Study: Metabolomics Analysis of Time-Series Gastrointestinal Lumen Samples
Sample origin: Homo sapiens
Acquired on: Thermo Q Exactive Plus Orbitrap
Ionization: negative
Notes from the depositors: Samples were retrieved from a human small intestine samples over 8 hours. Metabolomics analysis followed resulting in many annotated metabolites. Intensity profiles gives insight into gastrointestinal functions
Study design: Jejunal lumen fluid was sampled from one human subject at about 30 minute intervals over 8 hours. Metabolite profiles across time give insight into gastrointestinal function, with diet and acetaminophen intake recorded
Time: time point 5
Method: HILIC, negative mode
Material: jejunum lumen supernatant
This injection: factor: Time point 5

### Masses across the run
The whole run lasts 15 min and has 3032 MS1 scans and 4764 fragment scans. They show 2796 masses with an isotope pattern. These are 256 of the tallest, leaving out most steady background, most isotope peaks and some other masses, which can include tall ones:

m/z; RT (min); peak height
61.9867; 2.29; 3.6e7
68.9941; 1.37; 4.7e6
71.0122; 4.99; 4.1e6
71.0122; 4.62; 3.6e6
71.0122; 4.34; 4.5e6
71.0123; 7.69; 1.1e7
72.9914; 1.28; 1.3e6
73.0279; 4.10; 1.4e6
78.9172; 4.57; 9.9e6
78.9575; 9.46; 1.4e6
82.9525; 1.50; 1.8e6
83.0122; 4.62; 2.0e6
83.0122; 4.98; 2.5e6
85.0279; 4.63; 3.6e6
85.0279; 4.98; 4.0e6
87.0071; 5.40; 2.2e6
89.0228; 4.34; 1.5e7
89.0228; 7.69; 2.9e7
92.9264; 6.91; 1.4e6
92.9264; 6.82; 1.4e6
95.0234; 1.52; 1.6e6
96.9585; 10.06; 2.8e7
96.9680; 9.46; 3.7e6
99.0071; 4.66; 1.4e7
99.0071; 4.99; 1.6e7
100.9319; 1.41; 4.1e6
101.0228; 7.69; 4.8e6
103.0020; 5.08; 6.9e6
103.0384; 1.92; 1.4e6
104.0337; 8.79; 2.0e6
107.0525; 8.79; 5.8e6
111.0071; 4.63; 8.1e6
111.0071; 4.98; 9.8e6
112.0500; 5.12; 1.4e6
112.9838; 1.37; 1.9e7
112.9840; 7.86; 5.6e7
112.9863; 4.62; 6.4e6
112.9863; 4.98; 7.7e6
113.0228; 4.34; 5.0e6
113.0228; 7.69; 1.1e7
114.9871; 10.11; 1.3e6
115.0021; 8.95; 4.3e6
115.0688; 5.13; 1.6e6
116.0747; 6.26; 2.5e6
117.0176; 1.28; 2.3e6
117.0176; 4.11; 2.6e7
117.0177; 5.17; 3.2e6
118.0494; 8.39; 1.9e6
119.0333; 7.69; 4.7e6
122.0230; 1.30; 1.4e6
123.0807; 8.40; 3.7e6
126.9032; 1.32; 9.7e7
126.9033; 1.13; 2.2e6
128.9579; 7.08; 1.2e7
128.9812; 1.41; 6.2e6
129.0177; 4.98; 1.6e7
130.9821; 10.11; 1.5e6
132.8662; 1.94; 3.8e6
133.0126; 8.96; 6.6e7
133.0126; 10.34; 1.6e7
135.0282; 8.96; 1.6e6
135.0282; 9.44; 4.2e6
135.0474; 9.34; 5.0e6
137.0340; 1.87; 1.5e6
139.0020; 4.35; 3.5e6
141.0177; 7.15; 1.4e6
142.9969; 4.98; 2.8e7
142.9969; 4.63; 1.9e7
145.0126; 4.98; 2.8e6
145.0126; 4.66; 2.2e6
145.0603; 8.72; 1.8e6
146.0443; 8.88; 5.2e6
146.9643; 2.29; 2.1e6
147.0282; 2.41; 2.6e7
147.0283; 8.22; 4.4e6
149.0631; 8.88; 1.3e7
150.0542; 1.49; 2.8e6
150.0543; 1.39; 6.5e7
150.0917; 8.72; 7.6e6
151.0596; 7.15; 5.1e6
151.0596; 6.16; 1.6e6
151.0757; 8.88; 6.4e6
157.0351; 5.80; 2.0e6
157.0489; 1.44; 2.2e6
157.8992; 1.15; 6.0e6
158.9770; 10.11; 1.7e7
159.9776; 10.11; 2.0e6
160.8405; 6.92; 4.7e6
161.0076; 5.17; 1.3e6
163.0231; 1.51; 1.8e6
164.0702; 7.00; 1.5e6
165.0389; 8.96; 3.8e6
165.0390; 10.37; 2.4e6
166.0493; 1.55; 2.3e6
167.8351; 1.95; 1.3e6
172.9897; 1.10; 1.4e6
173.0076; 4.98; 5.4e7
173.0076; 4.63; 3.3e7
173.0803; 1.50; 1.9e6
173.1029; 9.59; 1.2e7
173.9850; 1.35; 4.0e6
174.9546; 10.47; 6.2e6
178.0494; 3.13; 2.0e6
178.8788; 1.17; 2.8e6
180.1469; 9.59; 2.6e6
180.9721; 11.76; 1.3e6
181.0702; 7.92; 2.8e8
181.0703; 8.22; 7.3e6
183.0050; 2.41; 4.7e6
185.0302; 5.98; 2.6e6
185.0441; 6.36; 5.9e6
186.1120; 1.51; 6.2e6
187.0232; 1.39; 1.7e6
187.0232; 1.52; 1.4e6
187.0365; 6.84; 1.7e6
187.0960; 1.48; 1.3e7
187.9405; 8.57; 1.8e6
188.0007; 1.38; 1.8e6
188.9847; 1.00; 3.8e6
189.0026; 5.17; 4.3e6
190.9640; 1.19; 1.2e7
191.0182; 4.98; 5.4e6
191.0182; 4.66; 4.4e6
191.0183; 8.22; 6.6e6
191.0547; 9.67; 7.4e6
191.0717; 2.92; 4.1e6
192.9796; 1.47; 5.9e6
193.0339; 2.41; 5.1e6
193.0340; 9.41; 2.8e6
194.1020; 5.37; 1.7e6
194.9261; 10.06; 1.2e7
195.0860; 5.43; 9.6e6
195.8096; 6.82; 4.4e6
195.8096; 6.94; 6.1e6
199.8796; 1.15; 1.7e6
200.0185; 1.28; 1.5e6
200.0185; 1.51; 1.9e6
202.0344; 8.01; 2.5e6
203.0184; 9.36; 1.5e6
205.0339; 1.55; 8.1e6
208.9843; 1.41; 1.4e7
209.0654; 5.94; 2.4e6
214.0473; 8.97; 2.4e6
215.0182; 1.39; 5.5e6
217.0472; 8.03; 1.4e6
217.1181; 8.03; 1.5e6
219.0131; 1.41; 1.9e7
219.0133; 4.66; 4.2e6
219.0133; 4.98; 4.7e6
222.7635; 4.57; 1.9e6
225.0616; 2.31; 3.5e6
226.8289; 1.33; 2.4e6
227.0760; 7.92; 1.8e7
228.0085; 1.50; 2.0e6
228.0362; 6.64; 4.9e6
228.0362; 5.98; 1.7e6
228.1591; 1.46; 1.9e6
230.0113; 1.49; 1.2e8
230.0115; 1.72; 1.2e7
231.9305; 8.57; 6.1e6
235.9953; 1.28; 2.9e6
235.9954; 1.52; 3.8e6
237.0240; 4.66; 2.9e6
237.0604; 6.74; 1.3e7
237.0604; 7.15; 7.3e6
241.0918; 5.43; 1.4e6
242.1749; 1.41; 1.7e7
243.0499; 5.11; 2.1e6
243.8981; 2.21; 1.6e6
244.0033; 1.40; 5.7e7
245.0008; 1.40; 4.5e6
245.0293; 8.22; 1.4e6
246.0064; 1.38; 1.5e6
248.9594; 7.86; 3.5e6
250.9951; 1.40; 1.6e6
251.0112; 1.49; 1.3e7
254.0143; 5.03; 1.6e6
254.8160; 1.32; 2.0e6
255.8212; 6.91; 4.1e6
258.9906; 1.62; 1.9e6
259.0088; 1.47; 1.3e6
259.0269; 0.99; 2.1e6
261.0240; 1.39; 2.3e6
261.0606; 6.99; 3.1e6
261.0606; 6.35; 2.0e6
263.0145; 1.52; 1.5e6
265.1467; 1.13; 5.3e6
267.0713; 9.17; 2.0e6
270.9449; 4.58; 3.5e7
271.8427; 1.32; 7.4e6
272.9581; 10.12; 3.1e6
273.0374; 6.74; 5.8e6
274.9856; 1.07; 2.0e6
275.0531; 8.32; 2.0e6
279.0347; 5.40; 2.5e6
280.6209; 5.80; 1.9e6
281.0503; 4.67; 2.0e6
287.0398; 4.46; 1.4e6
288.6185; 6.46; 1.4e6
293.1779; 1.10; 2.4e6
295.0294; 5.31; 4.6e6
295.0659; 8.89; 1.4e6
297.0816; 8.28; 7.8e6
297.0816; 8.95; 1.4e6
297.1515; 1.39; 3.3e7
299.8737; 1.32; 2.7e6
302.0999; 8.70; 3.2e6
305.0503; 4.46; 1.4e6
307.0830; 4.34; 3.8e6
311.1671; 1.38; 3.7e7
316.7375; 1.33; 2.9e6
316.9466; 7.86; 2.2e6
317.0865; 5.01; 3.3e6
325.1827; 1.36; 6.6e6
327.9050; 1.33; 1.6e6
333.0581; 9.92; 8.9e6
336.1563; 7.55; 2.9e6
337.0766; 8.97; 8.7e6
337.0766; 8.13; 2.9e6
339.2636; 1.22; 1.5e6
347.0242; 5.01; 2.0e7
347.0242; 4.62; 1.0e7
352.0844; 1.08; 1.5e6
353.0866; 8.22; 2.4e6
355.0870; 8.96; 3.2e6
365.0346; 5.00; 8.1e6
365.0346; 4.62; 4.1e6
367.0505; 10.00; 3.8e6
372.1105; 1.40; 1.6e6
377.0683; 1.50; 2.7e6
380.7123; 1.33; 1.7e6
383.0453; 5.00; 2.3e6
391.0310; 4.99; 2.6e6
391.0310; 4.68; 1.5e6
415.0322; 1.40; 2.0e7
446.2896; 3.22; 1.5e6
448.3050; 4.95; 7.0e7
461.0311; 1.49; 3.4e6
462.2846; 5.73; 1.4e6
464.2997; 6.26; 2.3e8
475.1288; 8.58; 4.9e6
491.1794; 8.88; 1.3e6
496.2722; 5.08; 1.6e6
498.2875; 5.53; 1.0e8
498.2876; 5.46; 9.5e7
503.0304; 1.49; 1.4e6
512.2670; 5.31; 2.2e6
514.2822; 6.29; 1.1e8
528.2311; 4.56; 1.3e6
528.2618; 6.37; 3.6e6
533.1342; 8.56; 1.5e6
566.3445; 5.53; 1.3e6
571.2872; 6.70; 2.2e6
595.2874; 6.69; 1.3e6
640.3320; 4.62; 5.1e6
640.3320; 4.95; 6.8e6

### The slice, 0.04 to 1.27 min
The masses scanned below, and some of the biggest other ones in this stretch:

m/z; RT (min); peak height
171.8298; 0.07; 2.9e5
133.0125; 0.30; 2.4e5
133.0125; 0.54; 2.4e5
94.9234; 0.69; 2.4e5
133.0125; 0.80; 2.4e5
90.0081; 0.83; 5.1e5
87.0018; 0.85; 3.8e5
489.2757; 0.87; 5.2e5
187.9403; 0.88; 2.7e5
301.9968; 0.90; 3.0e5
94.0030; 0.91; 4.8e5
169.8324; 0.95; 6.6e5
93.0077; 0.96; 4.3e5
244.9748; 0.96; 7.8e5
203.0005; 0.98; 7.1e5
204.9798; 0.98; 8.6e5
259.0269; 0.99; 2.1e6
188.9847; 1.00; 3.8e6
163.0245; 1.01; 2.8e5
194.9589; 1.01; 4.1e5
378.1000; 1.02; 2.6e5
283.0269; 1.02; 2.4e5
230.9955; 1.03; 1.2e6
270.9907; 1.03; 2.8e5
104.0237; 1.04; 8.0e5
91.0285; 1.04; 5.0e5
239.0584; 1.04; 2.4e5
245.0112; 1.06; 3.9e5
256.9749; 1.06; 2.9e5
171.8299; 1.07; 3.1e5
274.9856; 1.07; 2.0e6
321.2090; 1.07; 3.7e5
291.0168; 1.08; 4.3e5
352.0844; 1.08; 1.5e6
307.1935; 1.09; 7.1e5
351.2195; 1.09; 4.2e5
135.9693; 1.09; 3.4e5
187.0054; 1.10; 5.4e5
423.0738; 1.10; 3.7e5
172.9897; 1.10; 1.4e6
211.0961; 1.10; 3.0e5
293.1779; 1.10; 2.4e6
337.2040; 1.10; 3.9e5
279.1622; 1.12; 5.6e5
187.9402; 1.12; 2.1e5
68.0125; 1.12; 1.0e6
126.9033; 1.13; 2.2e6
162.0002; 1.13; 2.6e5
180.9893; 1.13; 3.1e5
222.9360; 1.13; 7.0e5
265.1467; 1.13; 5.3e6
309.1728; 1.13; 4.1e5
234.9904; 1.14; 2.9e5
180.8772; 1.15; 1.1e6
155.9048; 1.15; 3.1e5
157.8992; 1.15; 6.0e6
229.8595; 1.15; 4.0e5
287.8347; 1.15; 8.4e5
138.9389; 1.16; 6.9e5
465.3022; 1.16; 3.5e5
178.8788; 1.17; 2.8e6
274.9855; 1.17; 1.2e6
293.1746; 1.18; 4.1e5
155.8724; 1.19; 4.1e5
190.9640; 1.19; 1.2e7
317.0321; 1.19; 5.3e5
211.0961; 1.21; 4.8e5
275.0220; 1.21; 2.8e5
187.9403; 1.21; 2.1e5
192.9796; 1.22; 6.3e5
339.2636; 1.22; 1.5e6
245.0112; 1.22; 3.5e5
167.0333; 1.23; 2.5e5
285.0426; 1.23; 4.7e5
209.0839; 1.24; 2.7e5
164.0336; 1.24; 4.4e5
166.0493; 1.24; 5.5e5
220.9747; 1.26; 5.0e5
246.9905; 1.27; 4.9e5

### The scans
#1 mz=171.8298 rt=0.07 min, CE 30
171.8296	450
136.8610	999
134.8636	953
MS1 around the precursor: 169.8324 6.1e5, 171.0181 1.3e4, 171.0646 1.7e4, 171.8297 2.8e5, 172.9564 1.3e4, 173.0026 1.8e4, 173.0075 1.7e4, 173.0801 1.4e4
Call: Reads as inorganic or metal-containing ion. This scan alone may not settle the call. (p = 0.78)

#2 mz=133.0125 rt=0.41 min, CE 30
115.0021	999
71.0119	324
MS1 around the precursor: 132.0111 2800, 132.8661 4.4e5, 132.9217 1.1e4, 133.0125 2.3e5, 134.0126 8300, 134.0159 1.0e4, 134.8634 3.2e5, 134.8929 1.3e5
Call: Composition C4H5O5-; not identified further. (p = 0.92).
Peak formulas, by exact mass: 71.0119: C3H3O2- (loss of CH2O3) | 115.0021: C4H3O4- (loss of H2O)

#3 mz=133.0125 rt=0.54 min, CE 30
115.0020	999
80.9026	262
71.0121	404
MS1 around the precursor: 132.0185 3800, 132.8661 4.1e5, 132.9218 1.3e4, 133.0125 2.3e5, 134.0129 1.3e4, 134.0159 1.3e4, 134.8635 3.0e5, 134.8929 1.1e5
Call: Composition C4H5O5-; not identified further. (p = 0.92).
Peak formulas, by exact mass: 71.0121: C3H3O2- (loss of CH2O3) | 115.0020: C4H3O4- (loss of H2O)

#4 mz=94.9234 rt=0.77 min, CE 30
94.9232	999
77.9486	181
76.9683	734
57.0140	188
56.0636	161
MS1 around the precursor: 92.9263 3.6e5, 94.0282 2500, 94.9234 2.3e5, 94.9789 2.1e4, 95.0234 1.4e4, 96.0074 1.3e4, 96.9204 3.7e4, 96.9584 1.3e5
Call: Reads as inorganic or metal-containing ion. (p = 0.65)

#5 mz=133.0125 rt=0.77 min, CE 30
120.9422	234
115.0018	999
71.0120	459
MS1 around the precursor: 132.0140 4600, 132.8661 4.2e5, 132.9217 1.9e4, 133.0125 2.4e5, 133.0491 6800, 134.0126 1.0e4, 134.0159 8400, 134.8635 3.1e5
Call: Composition C4H5O5-; not identified further. (p = 0.92).
Peak formulas, by exact mass: 71.0120: C3H3O2- (loss of CH2O3) | 115.0018: C4H3O4- (loss of H2O)

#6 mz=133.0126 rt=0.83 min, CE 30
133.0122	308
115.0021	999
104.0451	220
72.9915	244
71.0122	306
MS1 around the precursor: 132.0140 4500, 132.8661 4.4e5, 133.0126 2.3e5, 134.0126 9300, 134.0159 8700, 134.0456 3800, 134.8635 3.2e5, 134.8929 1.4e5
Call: Composition C4H5O5-; not identified further. (p = 1.00).
Peak formulas, by exact mass: 71.0122: C3H3O2- (loss of CH2O3) | 72.9915: C2HO3- (loss of C2H4O2) | 115.0021: C4H3O4- (loss of H2O) | 133.0122: C4H5O5- (precursor)

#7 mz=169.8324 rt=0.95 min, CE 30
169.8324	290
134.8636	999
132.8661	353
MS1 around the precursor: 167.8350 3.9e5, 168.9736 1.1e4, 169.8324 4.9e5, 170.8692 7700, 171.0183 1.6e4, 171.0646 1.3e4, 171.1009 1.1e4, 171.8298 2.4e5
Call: Reads as inorganic or metal-containing ion. This scan alone may not settle the call. (p = 0.78)

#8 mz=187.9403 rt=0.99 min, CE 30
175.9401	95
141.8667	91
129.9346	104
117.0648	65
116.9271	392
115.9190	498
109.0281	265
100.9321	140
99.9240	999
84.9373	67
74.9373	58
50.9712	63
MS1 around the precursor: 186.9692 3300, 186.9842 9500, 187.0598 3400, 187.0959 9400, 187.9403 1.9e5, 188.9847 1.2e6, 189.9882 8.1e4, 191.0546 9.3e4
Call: Reads as inorganic or metal-containing ion. (p = 0.80)

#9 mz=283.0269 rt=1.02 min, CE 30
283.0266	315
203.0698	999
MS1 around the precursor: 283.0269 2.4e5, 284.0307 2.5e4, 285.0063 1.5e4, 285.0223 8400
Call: Ion formula probably C10H12NaO6S-. Another ion of the same compound would help confirm this.

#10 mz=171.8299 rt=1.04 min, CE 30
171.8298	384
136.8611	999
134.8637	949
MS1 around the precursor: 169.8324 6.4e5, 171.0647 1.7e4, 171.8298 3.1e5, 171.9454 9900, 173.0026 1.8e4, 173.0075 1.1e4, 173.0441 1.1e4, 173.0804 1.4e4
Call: Reads as inorganic or metal-containing ion. (p = 0.65)

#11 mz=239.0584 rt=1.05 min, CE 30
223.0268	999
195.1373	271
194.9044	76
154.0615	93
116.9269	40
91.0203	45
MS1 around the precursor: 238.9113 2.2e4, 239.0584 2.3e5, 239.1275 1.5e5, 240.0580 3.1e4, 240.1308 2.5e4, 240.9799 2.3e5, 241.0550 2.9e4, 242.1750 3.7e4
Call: Ion formula probably C11H12ClN2O2-. Another ion of the same compound would help confirm this. (p = 0.73).
Peak formulas, by exact mass: 223.0268: C10H8ClN2O2- (loss of CH4)

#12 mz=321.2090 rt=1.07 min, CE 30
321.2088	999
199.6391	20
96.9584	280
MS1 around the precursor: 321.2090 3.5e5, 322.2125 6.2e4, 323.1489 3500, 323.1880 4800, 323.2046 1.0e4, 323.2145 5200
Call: Ion C16H33O4S-, likely [M-H]- of C16H34O4S; structure open. This scan alone may not settle the call. (p = 0.79).
Peak formulas, by exact mass: 96.9584: HO4S- | 321.2088: C16H33O4S- (precursor)
Chance of each structure for C16H34O4S [M-H]-: Hexadecyl sulfate, CCCCCCCCCCCCCCCCOS(=O)(=O)O: 0.28 | 2-hexyldecyl hydrogen sulfate, CCCCCCCCC(CCCCCC)COS(=O)(=O)O: 0.07 | hexadecan-2-yl hydrogen sulfate, CCCCCCCCCCCCCCC(C)OS(=O)(=O)O: 0.05 | 7-methylpentadecyl hydrogen sulfate, CCCCCCCCC(C)CCCCCCOS(=O)(=O)O: 0.04 | 2-methylpentadecan-6-yl hydrogen sulfate, CCCCCCCCCC(CCCC(C)C)OS(=O)(=O)O: 0.04 | something else: 0.52

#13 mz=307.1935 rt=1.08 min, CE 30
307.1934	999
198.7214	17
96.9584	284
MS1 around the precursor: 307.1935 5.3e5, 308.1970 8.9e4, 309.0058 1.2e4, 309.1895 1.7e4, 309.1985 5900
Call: Ion formula probably C15H31O4S-. Another ion of the same compound would help confirm this. (p = 0.67).
Peak formulas, by exact mass: 96.9584: HO4S- | 307.1934: C15H31O4S- (precursor)

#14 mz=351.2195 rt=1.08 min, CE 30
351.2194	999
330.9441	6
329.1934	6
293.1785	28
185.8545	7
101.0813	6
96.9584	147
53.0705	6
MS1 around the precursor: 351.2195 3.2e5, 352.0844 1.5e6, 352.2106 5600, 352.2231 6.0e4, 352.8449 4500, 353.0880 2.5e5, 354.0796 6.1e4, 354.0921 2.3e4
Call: Ion formula probably C17H35O5S-. Another ion of the same compound would help confirm this. (p = 0.88).
Peak formulas, by exact mass: 96.9584: HO4S- | 293.1785: C14H29O4S- (loss of C3H6O) | 351.2194: C17H35O5S- (precursor)

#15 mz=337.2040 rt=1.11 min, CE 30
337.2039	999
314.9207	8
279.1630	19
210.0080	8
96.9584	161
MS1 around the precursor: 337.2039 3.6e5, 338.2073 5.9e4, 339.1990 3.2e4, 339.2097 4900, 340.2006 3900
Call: Ion formula probably C16H33O5S-. Another ion of the same compound would help confirm this. (p = 0.76).
Peak formulas, by exact mass: 96.9584: HO4S- | 279.1630: C13H27O4S- (loss of C3H6O) | 337.2039: C16H33O5S- (precursor)

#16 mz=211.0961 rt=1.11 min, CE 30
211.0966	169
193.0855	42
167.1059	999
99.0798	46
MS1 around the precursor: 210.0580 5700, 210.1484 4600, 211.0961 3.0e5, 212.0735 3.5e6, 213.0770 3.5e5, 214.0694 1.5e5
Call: Ion formula probably C11H15O4-. (p = 0.63).
Peak formulas, by exact mass: 99.0798: C6H11O- (loss of C5H4O3) | 167.1059: C10H15O2- (loss of CO2) | 193.0855: C11H13O3- (loss of H2O) | 211.0966: C11H15O4- (precursor)
Chance of each structure for C11H16O4 [M-H]-: Methylenolactocin, C=C1C(=O)OC(CCCCC)C1C(=O)O: 0.16 | 4-pentyl-3,3a,4,6a-tetrahydrofuro[2,3-c]furan-2,6-dione, CCCCCC1OC(=O)C2OC(=O)CC12: 0.07 | something else: 0.77

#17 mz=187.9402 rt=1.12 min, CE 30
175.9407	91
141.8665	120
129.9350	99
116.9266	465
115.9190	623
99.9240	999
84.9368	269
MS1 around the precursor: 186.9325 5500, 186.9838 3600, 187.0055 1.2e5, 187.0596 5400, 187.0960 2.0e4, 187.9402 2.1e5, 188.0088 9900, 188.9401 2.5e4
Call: Reads as inorganic or metal-containing ion. (p = 0.80)

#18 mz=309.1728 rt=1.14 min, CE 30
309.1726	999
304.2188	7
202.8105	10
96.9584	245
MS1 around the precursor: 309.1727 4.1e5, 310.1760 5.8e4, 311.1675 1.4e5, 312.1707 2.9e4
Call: Ion formula probably C14H29O5S-. This scan alone may not settle the call. (p = 0.78).
Peak formulas, by exact mass: 96.9584: HO4S- | 309.1726: C14H29O5S- (precursor)

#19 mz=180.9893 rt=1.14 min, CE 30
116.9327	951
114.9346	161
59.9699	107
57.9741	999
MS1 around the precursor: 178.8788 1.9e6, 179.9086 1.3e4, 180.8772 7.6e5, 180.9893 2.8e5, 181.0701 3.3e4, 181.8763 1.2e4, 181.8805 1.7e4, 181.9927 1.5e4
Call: Reads as inorganic or metal-containing ion. (p = 0.65) The spectrum may be mixed.

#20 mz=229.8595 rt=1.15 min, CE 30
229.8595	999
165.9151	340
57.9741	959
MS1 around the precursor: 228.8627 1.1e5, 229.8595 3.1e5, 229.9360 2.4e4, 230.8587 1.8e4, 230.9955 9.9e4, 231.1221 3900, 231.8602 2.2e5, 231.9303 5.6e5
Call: Reads as inorganic or metal-containing ion. (p = 0.65)

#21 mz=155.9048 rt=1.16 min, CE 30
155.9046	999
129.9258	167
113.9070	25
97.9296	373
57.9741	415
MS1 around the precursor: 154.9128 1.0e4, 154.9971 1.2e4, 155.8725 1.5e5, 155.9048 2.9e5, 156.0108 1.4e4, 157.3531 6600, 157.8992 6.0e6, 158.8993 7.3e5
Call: Reads as inorganic or metal-containing ion. (p = 0.80)

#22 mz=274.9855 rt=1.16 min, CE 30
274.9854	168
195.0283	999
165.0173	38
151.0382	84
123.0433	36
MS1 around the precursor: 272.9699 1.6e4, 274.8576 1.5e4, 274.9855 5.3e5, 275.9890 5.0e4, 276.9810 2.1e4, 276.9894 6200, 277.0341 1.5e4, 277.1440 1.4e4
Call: Ion C9H7O8S-, likely [M-H]- of C9H8O8S; structure open. (p = 1.00).
Peak formulas, by exact mass: 151.0382: C8H7O3- (loss of CO5S) | 195.0283: C9H7O5- (loss of SO3) | 274.9854: C9H7O8S- (precursor)
Chance of each structure for C9H8O8S [M-H]-: 3-[4-hydroxy-3-(sulfooxy)phenyl]-2-oxopropanoic acid, O=C(O)C(=O)Cc1ccc(O)c(OS(=O)(=O)O)c1: 0.13 | 3-(4,5-dihydroxy-2-sulfooxyphenyl)prop-2-enoic acid, O=C(O)C=Cc1cc(O)c(O)cc1OS(=O)(=O)O: 0.03 | something else: 0.84

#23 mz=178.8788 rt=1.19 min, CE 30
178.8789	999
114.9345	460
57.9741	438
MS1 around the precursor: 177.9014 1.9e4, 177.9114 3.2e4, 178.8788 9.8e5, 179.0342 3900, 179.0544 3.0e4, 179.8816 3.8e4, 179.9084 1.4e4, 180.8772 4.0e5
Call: Reads as inorganic or metal-containing ion. (p = 0.65)

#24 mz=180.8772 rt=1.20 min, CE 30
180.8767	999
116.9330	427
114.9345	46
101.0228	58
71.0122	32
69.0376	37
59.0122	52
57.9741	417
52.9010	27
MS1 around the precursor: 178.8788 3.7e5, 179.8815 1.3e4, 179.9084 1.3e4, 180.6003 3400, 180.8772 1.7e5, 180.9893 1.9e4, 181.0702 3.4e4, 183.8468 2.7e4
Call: Reads as inorganic or metal-containing ion. (p = 0.80)

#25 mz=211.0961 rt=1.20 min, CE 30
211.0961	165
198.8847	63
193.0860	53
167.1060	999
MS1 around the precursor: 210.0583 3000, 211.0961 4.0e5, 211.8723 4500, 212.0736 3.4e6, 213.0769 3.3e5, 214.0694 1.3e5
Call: Ion formula probably C11H15O4-. (p = 0.63).
Peak formulas, by exact mass: 167.1060: C10H15O2- (loss of CO2) | 193.0860: C11H13O3- (loss of H2O) | 211.0961: C11H15O4- (precursor)
Chance of each structure for C11H16O4 [M-H]-: Methylenolactocin, C=C1C(=O)OC(CCCCC)C1C(=O)O: 0.16 | 4-pentyl-3,3a,4,6a-tetrahydrofuro[2,3-c]furan-2,6-dione, CCCCCC1OC(=O)C2OC(=O)CC12: 0.07 | something else: 0.77

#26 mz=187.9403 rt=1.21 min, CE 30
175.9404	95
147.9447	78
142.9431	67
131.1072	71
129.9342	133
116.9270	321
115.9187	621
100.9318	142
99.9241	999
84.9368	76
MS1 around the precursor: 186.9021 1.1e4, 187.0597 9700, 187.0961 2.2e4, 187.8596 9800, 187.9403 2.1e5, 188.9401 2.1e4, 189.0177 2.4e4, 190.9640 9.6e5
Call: Reads as inorganic or metal-containing ion. (p = 0.80)

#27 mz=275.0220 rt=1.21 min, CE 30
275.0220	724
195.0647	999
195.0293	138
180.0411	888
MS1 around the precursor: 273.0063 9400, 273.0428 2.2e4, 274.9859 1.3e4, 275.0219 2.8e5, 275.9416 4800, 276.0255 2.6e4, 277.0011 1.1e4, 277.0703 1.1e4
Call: Ion formula probably C10H11O7S-. (p = 0.77).
Peak formulas, by exact mass: 195.0647: C10H11O4- (loss of SO3) | 275.0220: C10H11O7S- (precursor)

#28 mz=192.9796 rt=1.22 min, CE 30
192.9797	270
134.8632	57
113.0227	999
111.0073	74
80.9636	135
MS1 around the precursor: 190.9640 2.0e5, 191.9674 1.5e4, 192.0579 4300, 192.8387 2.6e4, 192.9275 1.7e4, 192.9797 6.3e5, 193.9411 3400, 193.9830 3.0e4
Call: Ion formula probably C5H5O6S-. (p = 0.64).
Peak formulas, by exact mass: 80.9636: HO3S- (loss of C5H4O3) | 111.0073: C5H3O3- (loss of H2O3S) | 113.0227: C5H5O3- (loss of SO3) | 192.9797: C5H5O6S- (precursor)

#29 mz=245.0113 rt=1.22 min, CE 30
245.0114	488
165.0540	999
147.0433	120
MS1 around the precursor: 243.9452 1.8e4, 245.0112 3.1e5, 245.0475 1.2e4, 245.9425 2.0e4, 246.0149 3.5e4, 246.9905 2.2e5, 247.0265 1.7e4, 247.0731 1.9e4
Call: Ion C9H9O6S-, likely [M-H]- of C9H10O6S; structure open. (p = 1.00). Class: Organic sulfuric acids and derivatives.
Peak formulas, by exact mass: 147.0433: C9H7O2- (loss of H2O4S) | 165.0540: C9H9O3- (loss of SO3) | 245.0114: C9H9O6S- (precursor)

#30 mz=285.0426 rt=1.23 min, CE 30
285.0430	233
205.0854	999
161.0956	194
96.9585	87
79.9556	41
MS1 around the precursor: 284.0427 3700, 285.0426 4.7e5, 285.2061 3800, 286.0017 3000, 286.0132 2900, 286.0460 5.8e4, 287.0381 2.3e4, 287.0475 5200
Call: Ion C12H13O6S-, likely [M-H]- of C12H14O6S; structure open. (p = 0.99).
Peak formulas, by exact mass: 96.9585: HO4S- (loss of C12H12O2) | 161.0956: C11H13O- (loss of CO5S) | 205.0854: C12H13O3- (loss of SO3) | 285.0430: C12H13O6S- (precursor)
Chance of each structure for C12H14O6S [M-H]-: CC(C)=CCc1cc(C(=O)O)ccc1OS(=O)(=O)O (in silico): 0.20 | (1-butyl-3-oxo-2-benzofuran-1-yl) hydrogen sulfate, CCCCC1(OS(=O)(=O)O)OC(=O)c2ccccc21: 0.06 | something else: 0.74

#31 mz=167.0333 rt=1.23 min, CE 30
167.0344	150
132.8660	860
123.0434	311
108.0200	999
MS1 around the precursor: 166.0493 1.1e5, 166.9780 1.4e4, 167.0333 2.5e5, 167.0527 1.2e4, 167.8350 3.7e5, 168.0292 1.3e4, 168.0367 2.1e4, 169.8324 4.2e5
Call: Ion formula probably C8H7O4-. Another ion of the same compound would help confirm this. (p = 0.63).
Peak formulas, by exact mass: 123.0434: C7H7O2- (loss of CO2) | 167.0344: C8H7O4- (precursor)

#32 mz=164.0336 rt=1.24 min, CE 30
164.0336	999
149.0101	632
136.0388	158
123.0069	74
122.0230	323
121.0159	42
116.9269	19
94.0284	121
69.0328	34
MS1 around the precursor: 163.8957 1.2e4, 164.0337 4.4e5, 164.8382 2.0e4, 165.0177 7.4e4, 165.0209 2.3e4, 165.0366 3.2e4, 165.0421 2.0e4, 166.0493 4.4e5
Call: Ion C8H6NO3-, likely [M-H]- of C8H7NO3; structure open. (p = 0.85).
Peak formulas, by exact mass: 94.0284: C5H4NO- (loss of C3H2O2) | 122.0230: C6H4NO2- (loss of C2H2O) | 136.0388: C7H6NO2- (loss of CO) | 164.0336: C8H6NO3- (precursor)

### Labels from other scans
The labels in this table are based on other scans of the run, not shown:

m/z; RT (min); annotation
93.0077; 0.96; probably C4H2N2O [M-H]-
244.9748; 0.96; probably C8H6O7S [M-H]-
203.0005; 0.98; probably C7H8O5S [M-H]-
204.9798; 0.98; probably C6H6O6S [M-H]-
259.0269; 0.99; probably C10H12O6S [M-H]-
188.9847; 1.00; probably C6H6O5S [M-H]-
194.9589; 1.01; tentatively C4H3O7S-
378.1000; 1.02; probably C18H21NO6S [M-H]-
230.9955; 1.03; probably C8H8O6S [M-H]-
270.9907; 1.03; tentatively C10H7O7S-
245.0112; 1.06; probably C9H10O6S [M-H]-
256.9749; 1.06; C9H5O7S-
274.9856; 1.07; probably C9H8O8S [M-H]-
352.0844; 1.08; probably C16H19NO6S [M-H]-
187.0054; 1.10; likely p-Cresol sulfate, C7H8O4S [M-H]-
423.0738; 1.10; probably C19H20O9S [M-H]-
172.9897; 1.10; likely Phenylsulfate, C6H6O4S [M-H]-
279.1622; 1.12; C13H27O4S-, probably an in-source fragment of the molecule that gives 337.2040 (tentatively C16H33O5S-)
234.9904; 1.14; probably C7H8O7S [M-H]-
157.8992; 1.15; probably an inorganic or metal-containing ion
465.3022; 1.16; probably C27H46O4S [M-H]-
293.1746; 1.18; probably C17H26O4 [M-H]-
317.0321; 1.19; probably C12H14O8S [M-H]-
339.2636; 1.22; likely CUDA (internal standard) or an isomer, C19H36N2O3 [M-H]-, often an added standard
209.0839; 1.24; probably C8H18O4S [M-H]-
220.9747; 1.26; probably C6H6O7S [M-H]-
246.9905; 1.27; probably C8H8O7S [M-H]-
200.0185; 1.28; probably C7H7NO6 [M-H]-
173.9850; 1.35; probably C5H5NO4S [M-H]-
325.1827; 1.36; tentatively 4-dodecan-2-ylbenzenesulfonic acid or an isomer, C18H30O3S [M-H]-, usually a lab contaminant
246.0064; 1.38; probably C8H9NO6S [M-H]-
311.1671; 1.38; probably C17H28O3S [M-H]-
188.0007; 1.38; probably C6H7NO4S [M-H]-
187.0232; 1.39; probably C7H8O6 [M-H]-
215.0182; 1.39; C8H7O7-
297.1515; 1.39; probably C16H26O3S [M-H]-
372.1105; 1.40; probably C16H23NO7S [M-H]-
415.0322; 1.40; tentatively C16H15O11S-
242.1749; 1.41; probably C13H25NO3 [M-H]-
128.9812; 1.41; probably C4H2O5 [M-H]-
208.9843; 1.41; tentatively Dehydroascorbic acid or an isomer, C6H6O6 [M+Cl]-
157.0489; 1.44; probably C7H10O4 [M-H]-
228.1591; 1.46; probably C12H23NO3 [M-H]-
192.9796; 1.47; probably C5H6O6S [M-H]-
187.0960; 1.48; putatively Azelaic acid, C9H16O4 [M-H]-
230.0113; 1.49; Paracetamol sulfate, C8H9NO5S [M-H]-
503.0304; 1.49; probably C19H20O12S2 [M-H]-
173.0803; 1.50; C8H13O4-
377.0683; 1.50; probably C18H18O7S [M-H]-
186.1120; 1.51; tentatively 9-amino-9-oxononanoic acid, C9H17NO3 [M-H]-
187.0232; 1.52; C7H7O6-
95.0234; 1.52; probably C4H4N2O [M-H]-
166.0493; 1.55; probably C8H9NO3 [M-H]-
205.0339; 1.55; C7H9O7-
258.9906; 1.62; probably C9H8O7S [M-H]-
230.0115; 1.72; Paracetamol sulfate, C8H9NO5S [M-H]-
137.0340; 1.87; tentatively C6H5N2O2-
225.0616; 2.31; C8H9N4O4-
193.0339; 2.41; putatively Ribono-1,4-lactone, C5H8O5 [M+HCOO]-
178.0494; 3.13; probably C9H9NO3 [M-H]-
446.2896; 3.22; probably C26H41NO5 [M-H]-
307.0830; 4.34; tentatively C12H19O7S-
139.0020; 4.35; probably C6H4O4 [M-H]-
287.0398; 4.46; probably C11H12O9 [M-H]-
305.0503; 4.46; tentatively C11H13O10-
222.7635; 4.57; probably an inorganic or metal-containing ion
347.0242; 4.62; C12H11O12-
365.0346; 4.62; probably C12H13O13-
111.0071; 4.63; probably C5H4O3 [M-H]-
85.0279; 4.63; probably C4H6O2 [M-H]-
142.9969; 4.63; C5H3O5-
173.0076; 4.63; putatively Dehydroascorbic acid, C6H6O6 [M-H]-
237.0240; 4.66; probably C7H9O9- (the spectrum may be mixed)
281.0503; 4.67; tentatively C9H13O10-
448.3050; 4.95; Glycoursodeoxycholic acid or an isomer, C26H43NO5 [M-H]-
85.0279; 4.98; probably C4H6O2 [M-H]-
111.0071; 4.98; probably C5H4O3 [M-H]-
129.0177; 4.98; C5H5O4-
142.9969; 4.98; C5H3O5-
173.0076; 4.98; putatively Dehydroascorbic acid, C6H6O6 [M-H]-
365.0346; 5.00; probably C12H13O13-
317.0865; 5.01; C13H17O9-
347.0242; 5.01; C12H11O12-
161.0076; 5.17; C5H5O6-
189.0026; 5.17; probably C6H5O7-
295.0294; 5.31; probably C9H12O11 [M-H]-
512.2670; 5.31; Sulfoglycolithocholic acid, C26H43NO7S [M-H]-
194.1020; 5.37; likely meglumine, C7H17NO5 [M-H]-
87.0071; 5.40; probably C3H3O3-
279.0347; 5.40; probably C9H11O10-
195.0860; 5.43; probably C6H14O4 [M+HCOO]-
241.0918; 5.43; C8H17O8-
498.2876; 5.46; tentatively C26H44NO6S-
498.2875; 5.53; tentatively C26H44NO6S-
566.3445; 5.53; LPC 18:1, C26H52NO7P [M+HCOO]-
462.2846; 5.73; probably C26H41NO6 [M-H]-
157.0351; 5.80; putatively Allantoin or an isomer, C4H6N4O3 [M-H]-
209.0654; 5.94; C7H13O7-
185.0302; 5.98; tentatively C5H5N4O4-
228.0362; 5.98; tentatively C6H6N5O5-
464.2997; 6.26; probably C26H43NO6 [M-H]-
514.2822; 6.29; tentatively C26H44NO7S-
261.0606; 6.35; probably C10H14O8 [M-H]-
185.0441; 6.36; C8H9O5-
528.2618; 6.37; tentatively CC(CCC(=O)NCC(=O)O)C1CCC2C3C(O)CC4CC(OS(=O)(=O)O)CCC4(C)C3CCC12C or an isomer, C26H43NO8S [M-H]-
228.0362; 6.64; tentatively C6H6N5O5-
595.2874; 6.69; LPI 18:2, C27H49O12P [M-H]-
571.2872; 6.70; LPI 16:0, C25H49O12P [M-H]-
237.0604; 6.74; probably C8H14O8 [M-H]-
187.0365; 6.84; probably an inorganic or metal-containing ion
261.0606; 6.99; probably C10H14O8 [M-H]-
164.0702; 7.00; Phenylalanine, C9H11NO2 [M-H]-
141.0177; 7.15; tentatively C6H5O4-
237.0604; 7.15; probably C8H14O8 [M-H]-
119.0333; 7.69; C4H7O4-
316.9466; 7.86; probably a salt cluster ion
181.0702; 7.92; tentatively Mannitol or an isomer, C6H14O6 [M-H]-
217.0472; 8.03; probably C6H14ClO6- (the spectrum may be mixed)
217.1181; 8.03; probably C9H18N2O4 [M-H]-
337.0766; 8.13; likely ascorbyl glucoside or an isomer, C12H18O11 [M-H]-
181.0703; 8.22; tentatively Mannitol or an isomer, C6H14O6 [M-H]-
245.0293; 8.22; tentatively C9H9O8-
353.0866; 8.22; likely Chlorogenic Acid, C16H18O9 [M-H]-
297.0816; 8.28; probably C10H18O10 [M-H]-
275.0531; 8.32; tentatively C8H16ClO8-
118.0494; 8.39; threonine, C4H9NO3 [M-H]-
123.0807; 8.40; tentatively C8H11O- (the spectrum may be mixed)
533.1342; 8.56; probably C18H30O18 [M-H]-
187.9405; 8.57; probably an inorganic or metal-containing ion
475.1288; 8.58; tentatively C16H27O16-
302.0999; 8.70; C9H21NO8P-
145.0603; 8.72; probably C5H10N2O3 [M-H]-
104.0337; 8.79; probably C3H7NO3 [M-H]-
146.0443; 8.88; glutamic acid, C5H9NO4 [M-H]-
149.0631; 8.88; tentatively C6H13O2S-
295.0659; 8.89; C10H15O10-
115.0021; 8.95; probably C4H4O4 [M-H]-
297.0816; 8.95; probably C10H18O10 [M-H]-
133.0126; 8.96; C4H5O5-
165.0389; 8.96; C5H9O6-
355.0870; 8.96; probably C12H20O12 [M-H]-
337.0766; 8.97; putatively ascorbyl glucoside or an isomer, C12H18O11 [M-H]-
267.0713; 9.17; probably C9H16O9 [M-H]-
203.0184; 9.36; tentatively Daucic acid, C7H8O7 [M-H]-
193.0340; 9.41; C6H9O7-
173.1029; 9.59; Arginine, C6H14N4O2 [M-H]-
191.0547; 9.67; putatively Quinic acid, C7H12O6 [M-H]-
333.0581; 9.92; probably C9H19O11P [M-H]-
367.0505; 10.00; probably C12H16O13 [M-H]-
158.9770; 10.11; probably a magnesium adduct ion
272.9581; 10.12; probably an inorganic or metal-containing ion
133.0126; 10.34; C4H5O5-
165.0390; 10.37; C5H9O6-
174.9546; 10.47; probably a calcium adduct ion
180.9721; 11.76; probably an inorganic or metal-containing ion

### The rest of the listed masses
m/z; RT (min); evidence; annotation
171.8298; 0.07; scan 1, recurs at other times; probably an inorganic or metal-containing ion (perhaps background, or a peak's tail)
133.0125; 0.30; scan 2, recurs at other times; C4H5O5- (perhaps background, or a peak's tail)
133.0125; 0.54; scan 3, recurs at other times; C4H5O5- (perhaps background, or a peak's tail)
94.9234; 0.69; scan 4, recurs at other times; probably an inorganic or metal-containing ion (perhaps background, or a peak's tail)
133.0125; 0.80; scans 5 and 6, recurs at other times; C4H5O5- (perhaps background, or a peak's tail)
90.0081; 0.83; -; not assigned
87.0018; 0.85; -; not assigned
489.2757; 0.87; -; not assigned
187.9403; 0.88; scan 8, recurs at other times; probably an inorganic or metal-containing ion (perhaps background, or a peak's tail)
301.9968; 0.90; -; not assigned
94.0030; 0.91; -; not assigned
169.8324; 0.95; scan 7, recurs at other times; probably an inorganic or metal-containing ion (perhaps background, or a peak's tail)
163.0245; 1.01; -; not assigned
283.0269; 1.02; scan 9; tentatively C10H12NaO6S-
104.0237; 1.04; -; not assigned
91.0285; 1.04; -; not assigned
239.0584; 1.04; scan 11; tentatively C11H12ClN2O2-
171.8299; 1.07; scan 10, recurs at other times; probably an inorganic or metal-containing ion (perhaps background, or a peak's tail)
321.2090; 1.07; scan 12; probably C16H34O4S [M-H]-
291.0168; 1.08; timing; probably [M+HCOO]- of the molecule that gives 245.0112 (C9H10O6S)
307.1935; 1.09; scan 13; tentatively C15H31O4S-
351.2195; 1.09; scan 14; tentatively C17H35O5S-
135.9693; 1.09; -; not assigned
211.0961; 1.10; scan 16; tentatively C11H15O4-
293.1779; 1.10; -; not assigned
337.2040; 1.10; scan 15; tentatively C16H33O5S-
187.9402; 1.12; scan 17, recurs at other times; probably an inorganic or metal-containing ion (perhaps background, or a peak's tail)
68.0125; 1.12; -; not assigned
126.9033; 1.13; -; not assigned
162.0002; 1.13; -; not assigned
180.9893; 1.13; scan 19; probably an inorganic or metal-containing ion
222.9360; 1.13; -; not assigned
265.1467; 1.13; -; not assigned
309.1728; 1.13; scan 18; tentatively C14H29O5S-
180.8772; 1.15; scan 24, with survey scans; probably an isotope peak of 178.8788
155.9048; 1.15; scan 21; probably an inorganic or metal-containing ion
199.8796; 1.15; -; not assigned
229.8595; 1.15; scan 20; probably an inorganic or metal-containing ion
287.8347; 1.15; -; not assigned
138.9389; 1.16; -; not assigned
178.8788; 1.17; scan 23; probably an inorganic or metal-containing ion
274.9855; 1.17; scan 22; probably C9H8O8S [M-H]-
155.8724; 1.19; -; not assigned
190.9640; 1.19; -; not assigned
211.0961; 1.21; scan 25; tentatively C11H15O4-
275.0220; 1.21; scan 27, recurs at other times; tentatively C10H11O7S- (perhaps background, or a peak's tail)
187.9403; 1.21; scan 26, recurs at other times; probably an inorganic or metal-containing ion (perhaps background, or a peak's tail)
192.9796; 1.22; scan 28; tentatively C5H5O6S-
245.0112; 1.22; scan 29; probably C9H10O6S [M-H]-
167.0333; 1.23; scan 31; tentatively C8H7O4-
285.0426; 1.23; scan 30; probably C12H14O6S [M-H]-
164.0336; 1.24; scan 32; probably C8H7NO3 [M-H]-
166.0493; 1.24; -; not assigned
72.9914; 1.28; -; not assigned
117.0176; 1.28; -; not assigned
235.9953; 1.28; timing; probably [M+Cl]- of the molecule that gives 200.0185 (C7H7NO6)
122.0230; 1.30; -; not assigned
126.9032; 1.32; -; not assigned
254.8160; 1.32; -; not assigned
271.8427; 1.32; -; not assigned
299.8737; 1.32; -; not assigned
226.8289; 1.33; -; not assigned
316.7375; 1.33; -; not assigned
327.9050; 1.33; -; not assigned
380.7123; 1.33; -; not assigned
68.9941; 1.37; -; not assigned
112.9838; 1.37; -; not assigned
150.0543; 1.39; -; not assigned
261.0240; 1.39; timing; probably [M+HCOO]- of the molecule that gives 215.0182 (C8H8O7)
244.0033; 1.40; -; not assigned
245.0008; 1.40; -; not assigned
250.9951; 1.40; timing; probably [M+Cl]- of the molecule that gives 215.0182 (C8H8O7)
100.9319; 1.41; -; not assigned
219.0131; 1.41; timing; probably [M+HCOO]- of the molecule that gives 208.9843 (tentatively Dehydroascorbic acid or an isomer)
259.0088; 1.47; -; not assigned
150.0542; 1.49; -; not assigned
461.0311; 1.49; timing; probably [2M-H]- of the molecule that gives 230.0113 (Paracetamol sulfate)
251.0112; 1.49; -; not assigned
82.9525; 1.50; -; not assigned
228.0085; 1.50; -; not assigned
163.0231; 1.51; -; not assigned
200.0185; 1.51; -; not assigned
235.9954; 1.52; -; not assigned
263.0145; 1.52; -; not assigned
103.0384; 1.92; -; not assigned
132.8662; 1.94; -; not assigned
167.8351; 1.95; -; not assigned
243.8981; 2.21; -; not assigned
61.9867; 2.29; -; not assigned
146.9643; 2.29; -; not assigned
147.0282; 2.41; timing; probably [M-H]- of the molecule that gives 193.0339 (putatively Ribono-1,4-lactone)
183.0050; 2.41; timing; probably [M+Cl]- of the molecule that gives 193.0339 (putatively Ribono-1,4-lactone)
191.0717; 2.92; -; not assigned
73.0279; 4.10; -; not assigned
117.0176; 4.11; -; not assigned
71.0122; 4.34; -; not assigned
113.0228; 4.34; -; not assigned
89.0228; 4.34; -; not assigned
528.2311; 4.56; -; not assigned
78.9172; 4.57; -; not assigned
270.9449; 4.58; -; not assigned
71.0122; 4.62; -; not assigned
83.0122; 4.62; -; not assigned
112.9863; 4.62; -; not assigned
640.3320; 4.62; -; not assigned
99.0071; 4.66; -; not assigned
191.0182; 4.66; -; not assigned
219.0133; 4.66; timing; probably [M+HCOO]- of the molecule that gives 173.0076 (putatively Dehydroascorbic acid)
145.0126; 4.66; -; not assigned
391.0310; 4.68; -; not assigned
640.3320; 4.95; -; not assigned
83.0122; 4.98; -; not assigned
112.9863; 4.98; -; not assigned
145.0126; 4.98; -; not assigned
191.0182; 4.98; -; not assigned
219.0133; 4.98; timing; probably [M+HCOO]- of the molecule that gives 173.0076 (putatively Dehydroascorbic acid)
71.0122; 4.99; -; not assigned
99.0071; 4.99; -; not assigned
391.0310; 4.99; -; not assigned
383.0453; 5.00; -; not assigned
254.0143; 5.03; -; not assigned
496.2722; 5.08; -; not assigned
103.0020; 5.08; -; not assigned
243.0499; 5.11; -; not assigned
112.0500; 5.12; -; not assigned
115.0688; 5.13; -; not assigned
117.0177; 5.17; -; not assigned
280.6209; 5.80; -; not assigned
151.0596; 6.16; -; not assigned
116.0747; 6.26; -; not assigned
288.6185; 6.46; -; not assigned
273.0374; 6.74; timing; probably [M+Cl]- of the molecule that gives 237.0604 (C8H14O8)
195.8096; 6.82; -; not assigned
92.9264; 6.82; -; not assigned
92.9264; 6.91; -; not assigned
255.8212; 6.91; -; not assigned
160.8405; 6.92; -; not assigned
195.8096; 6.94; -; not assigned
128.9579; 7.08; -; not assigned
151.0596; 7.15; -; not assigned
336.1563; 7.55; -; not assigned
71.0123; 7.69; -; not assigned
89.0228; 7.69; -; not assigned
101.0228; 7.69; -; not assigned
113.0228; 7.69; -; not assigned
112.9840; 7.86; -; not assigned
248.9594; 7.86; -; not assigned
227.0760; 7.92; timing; probably [M+HCOO]- of the molecule that gives 181.0702 (tentatively Mannitol or an isomer)
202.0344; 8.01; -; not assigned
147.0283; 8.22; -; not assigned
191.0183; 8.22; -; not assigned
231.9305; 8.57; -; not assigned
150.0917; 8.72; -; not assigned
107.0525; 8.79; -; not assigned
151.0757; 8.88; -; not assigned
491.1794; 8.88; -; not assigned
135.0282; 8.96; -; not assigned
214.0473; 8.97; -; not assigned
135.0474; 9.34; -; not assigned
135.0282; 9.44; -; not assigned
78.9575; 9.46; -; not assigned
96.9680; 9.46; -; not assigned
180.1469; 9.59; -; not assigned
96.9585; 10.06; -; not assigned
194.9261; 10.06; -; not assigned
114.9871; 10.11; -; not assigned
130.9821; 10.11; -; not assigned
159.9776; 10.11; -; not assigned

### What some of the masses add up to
- At 1.06 min, 2 masses probably come from one molecule, C9H10O6S: 245.0112 [M-H]- and 291.0168 [M+HCOO]-.
- At 1.28 min, 2 masses probably come from one molecule, C7H7NO6: 200.0185 [M-H]- and 235.9953 [M+Cl]-.
- At 1.39 min, 3 masses probably come from one molecule, C8H8O7: 215.0182 [M-H]-, 261.0240 [M+HCOO]- and 250.9951 [M+Cl]-.
- At 1.41 min, 2 masses probably come from one molecule, tentatively Dehydroascorbic acid or an isomer (C6H6O6): 208.9843 [M+Cl]- and 219.0131 [M+HCOO]-.
- At 1.49 min, 2 masses probably come from one molecule, Paracetamol sulfate (C8H9NO5S): 230.0113 [M-H]- and 461.0311 [2M-H]-.
- At 2.41 min, 3 masses probably come from one molecule, putatively Ribono-1,4-lactone (C5H8O5): 193.0339 [M+HCOO]-, 147.0282 [M-H]- and 183.0050 [M+Cl]-.
- At 4.63 min, 2 masses probably come from one molecule, putatively Dehydroascorbic acid (C6H6O6): 173.0076 [M-H]- and 219.0133 [M+HCOO]-.
- At 4.98 min, 2 masses probably come from one molecule, putatively Dehydroascorbic acid (C6H6O6): 173.0076 [M-H]- and 219.0133 [M+HCOO]-.
- At 6.74 min, 2 masses probably come from one molecule, C8H14O8: 237.0604 [M-H]- and 273.0374 [M+Cl]-.
- At 7.92 min, 2 masses probably come from one molecule, tentatively Mannitol or an isomer (C6H14O6): 181.0702 [M-H]- and 227.0760 [M+HCOO]-.